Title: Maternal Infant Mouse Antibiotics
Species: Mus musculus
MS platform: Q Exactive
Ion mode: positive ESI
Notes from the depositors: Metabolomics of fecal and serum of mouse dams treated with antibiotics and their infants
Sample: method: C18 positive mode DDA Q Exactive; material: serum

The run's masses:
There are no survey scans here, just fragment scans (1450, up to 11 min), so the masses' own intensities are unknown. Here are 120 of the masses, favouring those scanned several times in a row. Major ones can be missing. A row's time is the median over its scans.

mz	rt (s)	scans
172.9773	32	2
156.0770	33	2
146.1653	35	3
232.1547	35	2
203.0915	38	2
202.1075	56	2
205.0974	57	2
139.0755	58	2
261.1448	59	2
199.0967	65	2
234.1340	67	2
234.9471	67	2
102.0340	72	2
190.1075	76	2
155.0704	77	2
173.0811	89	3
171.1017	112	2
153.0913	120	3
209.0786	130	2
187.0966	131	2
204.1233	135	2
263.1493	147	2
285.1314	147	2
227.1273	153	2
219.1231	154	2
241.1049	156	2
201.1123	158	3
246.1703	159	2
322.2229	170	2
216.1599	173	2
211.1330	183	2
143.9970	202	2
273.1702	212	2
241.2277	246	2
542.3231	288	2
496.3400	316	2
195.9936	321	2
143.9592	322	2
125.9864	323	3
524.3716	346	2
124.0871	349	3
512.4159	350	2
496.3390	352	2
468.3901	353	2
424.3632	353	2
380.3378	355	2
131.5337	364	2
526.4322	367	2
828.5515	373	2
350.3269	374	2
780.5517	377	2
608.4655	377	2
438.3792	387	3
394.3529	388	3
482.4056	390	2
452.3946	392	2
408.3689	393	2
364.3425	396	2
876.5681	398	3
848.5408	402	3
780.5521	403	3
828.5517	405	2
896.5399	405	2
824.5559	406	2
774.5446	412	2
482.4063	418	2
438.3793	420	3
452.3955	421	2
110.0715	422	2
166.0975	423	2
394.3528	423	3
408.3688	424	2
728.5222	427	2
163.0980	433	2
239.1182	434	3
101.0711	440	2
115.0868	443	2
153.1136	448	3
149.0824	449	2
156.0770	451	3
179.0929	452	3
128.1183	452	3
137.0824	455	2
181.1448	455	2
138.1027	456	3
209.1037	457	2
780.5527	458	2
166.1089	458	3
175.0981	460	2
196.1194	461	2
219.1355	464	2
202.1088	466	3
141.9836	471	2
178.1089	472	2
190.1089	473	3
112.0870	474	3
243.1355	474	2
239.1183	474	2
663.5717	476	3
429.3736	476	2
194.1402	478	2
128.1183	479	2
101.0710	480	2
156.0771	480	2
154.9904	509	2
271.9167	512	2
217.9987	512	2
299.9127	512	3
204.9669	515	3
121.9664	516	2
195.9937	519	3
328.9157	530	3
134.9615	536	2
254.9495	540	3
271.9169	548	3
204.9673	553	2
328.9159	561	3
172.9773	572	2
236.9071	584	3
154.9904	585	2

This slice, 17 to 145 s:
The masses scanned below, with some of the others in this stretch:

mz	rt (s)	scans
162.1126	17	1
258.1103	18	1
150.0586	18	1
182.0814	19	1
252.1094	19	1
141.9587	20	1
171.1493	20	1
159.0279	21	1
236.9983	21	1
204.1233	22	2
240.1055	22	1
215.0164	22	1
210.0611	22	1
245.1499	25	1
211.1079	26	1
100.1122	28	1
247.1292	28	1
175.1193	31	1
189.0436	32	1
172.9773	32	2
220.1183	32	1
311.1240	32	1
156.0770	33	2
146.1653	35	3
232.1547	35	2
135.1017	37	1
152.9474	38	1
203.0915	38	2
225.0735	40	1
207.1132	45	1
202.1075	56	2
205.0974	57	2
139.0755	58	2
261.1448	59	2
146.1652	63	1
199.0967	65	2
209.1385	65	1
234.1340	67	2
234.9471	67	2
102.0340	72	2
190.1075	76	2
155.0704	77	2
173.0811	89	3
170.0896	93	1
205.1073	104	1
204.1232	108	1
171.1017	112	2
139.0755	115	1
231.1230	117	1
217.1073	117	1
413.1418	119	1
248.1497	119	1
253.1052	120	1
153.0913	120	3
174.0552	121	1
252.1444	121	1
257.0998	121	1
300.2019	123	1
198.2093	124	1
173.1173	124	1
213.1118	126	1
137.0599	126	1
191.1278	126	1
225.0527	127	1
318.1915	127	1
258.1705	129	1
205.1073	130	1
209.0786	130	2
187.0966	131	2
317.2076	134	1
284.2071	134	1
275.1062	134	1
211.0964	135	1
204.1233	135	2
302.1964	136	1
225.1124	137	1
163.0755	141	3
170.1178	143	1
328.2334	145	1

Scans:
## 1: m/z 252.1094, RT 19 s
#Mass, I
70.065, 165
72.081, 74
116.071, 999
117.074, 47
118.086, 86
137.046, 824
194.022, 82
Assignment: Ion C10H14N5O3+, likely [M+H]+ of C10H13N5O3; structure open. Estimated probability 0.94. Likely class: Carboxylic acids and derivatives.

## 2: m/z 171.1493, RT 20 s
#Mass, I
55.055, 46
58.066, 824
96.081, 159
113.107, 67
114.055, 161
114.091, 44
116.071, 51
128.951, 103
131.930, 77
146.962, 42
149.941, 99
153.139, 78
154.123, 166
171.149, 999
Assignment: Ion C9H19N2O+, likely [M+H]+ of C9H18N2O; structure open. Estimated probability 0.93.
Ranked candidates for C9H18N2O [M+H]+:
  CC1(C)CC(=NO)CC(C)(C)N1, p=0.38
  none of these, p=0.62

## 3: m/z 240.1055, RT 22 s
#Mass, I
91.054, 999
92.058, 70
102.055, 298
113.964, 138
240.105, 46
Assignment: Ion C12H18NO2S+, likely [M+H]+ of C12H17NO2S; structure open. Estimated probability 0.97. Likely class: Carboxylic acids and derivatives.

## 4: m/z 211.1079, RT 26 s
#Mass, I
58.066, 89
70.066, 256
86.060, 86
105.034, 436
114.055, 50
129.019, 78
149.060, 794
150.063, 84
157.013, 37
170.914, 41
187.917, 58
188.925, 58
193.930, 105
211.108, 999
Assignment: Composition C10H15N2O3+; not identified further. Estimated probability 0.92.

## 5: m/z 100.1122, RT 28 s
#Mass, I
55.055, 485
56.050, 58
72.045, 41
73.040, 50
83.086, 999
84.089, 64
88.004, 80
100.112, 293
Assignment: Composition C6H14N+; not identified further. Estimated probability 1.00. Likely class: Organonitrogen compounds.

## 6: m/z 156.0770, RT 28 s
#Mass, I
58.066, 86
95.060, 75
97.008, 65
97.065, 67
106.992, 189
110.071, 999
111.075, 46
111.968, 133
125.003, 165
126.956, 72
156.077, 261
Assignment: histidine, NC(Cc1c[nH]cn1)C(=O)O; C6H9N3O2, [M+H]+. No standard was run. Estimated probability 0.91.
Ranked candidates for C6H9N3O2 [M+H]+:
  histidine, NC(Cc1c[nH]cn1)C(=O)O, p=0.91
  none of these, p=0.09

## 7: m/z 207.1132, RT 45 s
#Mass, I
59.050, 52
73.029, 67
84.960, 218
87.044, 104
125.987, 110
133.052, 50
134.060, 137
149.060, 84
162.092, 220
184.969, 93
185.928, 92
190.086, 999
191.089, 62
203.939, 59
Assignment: Composition C11H15N2O2+; not identified further. Estimated probability 1.00.

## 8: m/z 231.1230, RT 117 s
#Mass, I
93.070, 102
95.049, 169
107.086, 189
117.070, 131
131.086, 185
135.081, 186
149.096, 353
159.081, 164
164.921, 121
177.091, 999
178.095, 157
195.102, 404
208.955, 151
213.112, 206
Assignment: Ion C11H19O5+, likely [M+H]+ of C11H18O5; structure open. Estimated probability 0.92.

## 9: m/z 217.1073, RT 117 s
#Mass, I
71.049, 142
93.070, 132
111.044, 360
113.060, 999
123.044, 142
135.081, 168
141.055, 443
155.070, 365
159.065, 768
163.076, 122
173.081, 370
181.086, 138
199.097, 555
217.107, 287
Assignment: Composition C10H17O5+; not identified further. Estimated probability 0.96.

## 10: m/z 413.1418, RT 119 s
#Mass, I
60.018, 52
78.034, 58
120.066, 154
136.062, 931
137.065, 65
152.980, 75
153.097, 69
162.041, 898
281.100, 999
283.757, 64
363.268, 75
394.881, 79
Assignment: Level 3: C15H20N6O8 | [M+H]+ | N6-Threonylcarbamoyladenosine or isomer | CC(O)C(NC(=O)Nc1ncnc2c1ncn2C1OC(CO)C(O)C1O)C(=O)O

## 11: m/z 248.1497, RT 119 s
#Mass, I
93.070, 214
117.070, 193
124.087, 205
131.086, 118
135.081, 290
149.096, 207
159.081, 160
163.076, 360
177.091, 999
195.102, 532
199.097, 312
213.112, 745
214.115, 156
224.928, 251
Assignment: Comes out with scan 8, and together they fit one molecule, C11H18O5, as [M+H]+ there and [M+NH4]+ here. So this ion is probably C11H22NO5+.

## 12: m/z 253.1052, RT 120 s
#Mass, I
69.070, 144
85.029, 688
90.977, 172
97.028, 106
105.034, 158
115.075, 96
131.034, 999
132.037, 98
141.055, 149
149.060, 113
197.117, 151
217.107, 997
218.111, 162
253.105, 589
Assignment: Elutes with scan 8, and the two masses fit one molecule, C11H18O5, as [M+H]+ there and [M+Na]+ here. So this ion is probably C11H18NaO5+.

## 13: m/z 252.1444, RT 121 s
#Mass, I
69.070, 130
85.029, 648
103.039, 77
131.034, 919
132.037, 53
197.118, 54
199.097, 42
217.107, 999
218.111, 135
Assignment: Ion C10H22NO6+, likely [M+NH4]+ of C10H18O6; structure open. Estimated probability 0.99.

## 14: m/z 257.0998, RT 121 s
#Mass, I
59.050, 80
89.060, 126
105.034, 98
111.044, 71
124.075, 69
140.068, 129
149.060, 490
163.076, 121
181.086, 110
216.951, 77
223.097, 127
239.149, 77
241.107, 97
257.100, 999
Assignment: Comes out with scan 13, and the two masses fit one molecule, C10H18O6, as [M+NH4]+ there and [M+Na]+ here. That would make the ion C10H18NaO6+.

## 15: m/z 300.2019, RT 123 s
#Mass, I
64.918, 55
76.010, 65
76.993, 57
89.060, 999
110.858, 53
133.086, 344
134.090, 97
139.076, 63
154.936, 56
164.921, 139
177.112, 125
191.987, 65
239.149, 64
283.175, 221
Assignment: Hexaethylene glycol, OCCOCCOCCOCCOCCOCCO; C12H26O7, [M+NH4]+. No standard was run. Estimated probability 0.94. Likely class: Organooxygen compounds.
Ranked candidates for C12H26O7 [M+NH4]+:
  Hexaethylene glycol, OCCOCCOCCOCCOCCOCCO, p=0.94
  none of these, p=0.06

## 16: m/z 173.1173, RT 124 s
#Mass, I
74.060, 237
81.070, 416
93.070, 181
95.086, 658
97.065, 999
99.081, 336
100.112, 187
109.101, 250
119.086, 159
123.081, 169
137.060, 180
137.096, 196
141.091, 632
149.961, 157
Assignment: Composition C9H17O3+; not identified further. Estimated probability 0.99.

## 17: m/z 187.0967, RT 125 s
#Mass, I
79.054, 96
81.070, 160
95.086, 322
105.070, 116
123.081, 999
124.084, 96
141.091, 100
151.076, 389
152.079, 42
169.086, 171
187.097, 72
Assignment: Ion C9H15O4+, likely [M+H]+ of C9H14O4; structure open. Estimated probability 0.83.

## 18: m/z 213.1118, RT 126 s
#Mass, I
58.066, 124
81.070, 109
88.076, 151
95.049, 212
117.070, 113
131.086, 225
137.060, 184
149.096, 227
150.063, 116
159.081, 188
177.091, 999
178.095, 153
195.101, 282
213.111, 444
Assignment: Composition C11H17O4+; not identified further. Estimated probability 1.00.

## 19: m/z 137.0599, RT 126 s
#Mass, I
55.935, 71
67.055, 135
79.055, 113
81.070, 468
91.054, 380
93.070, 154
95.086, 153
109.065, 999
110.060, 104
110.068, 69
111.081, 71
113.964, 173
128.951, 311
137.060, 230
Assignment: Composition C8H9O2+; not identified further. Estimated probability 1.00.

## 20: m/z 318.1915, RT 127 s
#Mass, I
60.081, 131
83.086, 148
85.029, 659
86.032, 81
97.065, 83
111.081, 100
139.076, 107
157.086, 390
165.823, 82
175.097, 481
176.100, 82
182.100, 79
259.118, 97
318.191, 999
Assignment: acylcarnitine; CAR 8:1;O2; C15H27NO6; [M+H]+. The places of the oxygens and of any double bond are not determined.

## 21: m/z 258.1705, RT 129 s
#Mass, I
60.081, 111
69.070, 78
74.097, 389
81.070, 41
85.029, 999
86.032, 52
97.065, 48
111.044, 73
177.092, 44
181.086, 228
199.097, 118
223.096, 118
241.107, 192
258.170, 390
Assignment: CAR 6:1, C13H23NO4, [M+H]+; acylcarnitine by its class-specific fragments.

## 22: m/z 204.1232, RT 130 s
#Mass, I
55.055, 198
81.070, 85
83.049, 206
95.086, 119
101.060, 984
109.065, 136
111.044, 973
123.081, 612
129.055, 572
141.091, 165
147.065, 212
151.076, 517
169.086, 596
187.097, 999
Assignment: Comes out with scan 17, and together they fit one molecule, C9H14O4, as [M+H]+ there and [M+NH4]+ here. The ion is then C9H18NO4+.

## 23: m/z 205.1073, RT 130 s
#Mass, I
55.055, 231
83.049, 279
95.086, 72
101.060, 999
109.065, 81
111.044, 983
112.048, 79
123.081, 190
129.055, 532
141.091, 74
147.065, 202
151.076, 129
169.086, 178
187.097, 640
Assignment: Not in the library, but it fragments like adipic acid (O=C(O)CCCCC(=O)O) offset by +58.0419 = +C3H6O. (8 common, 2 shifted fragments) Ion C9H17O5+, neutral C9H16O5. The link is tentative.

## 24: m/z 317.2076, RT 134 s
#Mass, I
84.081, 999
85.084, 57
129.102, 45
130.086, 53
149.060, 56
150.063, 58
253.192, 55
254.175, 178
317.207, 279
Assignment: Ion C15H29N2O5+, likely [M+H]+ of C15H28N2O5; structure open. Estimated probability 0.98. Likely class: Carboxylic acids and derivatives.
Ranked candidates for C15H28N2O5 [M+H]+:
  9-[[(5S)-5-amino-5-carboxypentyl]amino]-9-oxononanoic acid, NC(CCCCNC(=O)CCCCCCCC(=O)O)C(=O)O, p=0.34
  9-[[(1S)-5-amino-1-carboxypentyl]amino]-9-oxononanoic acid, NCCCCC(NC(=O)CCCCCCCC(=O)O)C(=O)O (in silico), p=0.13
  none of these, p=0.53

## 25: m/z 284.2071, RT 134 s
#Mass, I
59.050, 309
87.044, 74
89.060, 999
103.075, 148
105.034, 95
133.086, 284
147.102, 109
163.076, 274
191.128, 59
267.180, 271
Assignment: Ion C12H30NO6+, likely [M+NH4]+ of C12H26O6; structure open. Estimated probability 0.97. Likely class: Organooxygen compounds.
Ranked candidates for C12H26O6 [M+NH4]+:
  CC(CO)OCC(C)OCCOCCOCCO (in silico), p=0.05
  CC(O)COC(C)COCCOCCOCCO (in silico), p=0.05
  COCCOCCOCCOCCOC(C)CO, p=0.03
  none of these, p=0.87

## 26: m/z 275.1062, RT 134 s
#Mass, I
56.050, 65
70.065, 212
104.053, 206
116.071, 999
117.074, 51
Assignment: Ion C11H19N2O4S+, likely [M+H]+ of C11H18N2O4S; structure open. Estimated probability 0.98. Likely class: Carboxylic acids and derivatives.
Ranked candidates for C11H18N2O4S [M+H]+:
  CSCCC(NC=O)C(=O)N1CCCC1C(=O)O (in silico), p=0.23
  none of these, p=0.77

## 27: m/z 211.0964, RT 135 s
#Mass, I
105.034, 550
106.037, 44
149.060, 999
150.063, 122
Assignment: Ion C11H15O4+, likely [M+H]+ of C11H14O4; structure open. Estimated probability 0.98. Likely class: Benzene and substituted derivatives.
Ranked candidates for C11H14O4 [M+H]+:
  2-(2-Hydroxyethoxy)ethyl benzoate, O=C(OCCOCCO)c1ccccc1, p=0.56
  none of these, p=0.44

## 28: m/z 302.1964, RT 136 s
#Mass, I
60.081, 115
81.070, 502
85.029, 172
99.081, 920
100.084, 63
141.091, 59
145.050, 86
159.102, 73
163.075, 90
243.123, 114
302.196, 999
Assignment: Ion C15H28NO5+, likely [M+H]+ of C15H27NO5; structure open. Estimated probability 0.93.
Ranked candidates for C15H27NO5 [M+H]+:
  CC1CCCC(CC(=O)OC(CC(=O)[O-])C[N+](C)(C)C)O1 (in silico), p=0.12
  CCC1CCC(CC(=O)OC(CC(=O)[O-])C[N+](C)(C)C)O1 (in silico), p=0.03
  none of these, p=0.85

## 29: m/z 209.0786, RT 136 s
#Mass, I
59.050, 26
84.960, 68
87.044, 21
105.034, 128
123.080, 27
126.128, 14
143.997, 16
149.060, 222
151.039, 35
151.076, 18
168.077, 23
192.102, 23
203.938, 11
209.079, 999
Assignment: Appears at about the same time as scan 17, and together they fit one molecule, C9H14O4, as [M+H]+ there and [M+Na]+ here. So this ion is probably C9H14NaO4+.

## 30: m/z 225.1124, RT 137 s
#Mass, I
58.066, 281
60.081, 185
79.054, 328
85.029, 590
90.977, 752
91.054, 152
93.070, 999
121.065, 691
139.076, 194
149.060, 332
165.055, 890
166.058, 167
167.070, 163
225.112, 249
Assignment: Ion C12H17O4+, likely [M+H]+ of C12H16O4; structure open. Estimated probability 0.90.

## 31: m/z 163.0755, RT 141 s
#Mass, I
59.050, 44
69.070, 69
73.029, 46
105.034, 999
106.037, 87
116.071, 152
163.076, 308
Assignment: Composition C10H11O2+; not identified further. Estimated probability 1.00.
Ranked candidates for C10H10O2 [M+H]+:
  Benzoylacetone, CC(=O)CC(=O)c1ccccc1, p=0.29
  Allyl benzoate, C=CCOC(=O)c1ccccc1, p=0.10
  none of these, p=0.61

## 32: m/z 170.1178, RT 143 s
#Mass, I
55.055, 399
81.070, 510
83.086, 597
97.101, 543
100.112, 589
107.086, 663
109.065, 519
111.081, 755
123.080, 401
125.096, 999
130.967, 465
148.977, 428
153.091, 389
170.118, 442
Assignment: Composition C9H16NO2+; not identified further. Estimated probability 1.00.

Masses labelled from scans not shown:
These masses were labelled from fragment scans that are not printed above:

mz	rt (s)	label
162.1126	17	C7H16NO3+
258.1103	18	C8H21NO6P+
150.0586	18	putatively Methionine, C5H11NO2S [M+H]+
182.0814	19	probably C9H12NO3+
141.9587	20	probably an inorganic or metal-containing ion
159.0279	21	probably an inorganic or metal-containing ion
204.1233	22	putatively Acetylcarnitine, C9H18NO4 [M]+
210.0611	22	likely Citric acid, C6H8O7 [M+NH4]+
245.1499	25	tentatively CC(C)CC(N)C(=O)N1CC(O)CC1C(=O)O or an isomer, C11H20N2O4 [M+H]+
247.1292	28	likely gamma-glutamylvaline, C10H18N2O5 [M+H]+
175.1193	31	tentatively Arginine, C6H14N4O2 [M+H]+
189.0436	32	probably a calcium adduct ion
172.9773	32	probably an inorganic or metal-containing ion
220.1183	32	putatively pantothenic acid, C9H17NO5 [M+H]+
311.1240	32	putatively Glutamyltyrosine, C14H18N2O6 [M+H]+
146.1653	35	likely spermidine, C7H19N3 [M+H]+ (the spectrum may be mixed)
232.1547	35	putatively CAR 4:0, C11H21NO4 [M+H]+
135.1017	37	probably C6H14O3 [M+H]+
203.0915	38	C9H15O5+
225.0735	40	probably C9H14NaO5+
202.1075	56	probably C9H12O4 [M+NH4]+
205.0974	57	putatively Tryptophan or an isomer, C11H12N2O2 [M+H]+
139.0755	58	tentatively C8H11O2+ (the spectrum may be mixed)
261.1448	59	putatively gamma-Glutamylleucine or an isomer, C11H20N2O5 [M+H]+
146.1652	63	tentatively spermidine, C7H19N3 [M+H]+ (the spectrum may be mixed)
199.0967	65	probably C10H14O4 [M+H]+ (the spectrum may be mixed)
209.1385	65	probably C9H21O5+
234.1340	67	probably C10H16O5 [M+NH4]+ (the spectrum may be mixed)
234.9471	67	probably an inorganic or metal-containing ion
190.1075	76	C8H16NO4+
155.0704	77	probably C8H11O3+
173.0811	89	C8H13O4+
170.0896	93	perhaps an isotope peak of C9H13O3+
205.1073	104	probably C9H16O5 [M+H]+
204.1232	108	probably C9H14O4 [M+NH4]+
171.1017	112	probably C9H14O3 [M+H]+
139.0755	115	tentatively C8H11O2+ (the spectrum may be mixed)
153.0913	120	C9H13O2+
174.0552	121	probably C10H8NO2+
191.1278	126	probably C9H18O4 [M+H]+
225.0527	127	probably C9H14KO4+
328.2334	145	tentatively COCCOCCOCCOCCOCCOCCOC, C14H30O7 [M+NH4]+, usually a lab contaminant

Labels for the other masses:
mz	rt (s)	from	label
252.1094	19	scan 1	probably C10H13N5O3 [M+H]+
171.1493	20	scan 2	probably C9H18N2O [M+H]+
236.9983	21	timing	probably [M+2Na-H]+ of the molecule that gives 210.0611 (likely Citric acid)
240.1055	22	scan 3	probably C12H17NO2S [M+H]+
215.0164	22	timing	probably [M+Na]+ of the molecule that gives 210.0611 (likely Citric acid)
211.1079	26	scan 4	C10H15N2O3+
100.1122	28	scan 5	C6H14N+
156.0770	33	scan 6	histidine, C6H9N3O2 [M+H]+
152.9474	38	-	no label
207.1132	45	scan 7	C11H15N2O2+
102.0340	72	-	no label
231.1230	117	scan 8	probably C11H18O5 [M+H]+
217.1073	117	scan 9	C10H17O5+
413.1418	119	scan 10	tentatively N6-Threonylcarbamoyladenosine or an isomer, C15H20N6O8 [M+H]+
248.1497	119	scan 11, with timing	probably [M+NH4]+ of the molecule that gives 231.1230 (C11H18O5)
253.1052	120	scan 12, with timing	probably [M+Na]+ of the molecule that gives 231.1230 (C11H18O5)
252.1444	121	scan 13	probably C10H18O6 [M+NH4]+
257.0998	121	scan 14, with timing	probably [M+Na]+ of the molecule that gives 252.1444 (C10H18O6)
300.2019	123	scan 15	Hexaethylene glycol, C12H26O7 [M+NH4]+, usually a lab contaminant
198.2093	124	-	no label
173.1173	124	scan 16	C9H17O3+
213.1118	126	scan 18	C11H17O4+
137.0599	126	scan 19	C8H9O2+
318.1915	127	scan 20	CAR 8:1;O2, C15H27NO6 [M+H]+
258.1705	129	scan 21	CAR 6:1, C13H23NO4 [M+H]+
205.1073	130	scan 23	C9H17O5+
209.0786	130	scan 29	probably C9H14NaO4+
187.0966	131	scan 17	probably C9H14O4 [M+H]+
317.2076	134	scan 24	probably C15H28N2O5 [M+H]+
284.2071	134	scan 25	probably C12H26O6 [M+NH4]+
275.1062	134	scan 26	probably C11H18N2O4S [M+H]+
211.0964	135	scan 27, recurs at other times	probably C11H14O4 [M+H]+ (perhaps background, or a peak's tail)
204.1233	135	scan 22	C9H18NO4+
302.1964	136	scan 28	probably C15H27NO5 [M+H]+
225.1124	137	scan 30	probably C12H16O4 [M+H]+
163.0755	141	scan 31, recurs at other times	C10H11O2+ (perhaps background, or a peak's tail)
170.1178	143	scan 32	C9H16NO2+

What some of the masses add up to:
- At 22 s, 3 masses probably come from one molecule, likely Citric acid (C6H8O7): 210.0611 [M+NH4]+, 215.0164 [M+Na]+ and 236.9983 [M+2Na-H]+.
- At 117 s, 3 masses probably come from one molecule, C11H18O5: 231.1230 [M+H]+, 253.1052 [M+Na]+ and 248.1497 [M+NH4]+.
- At 121 s, 2 masses probably come from one molecule, C10H18O6: 252.1444 [M+NH4]+ and 257.0998 [M+Na]+.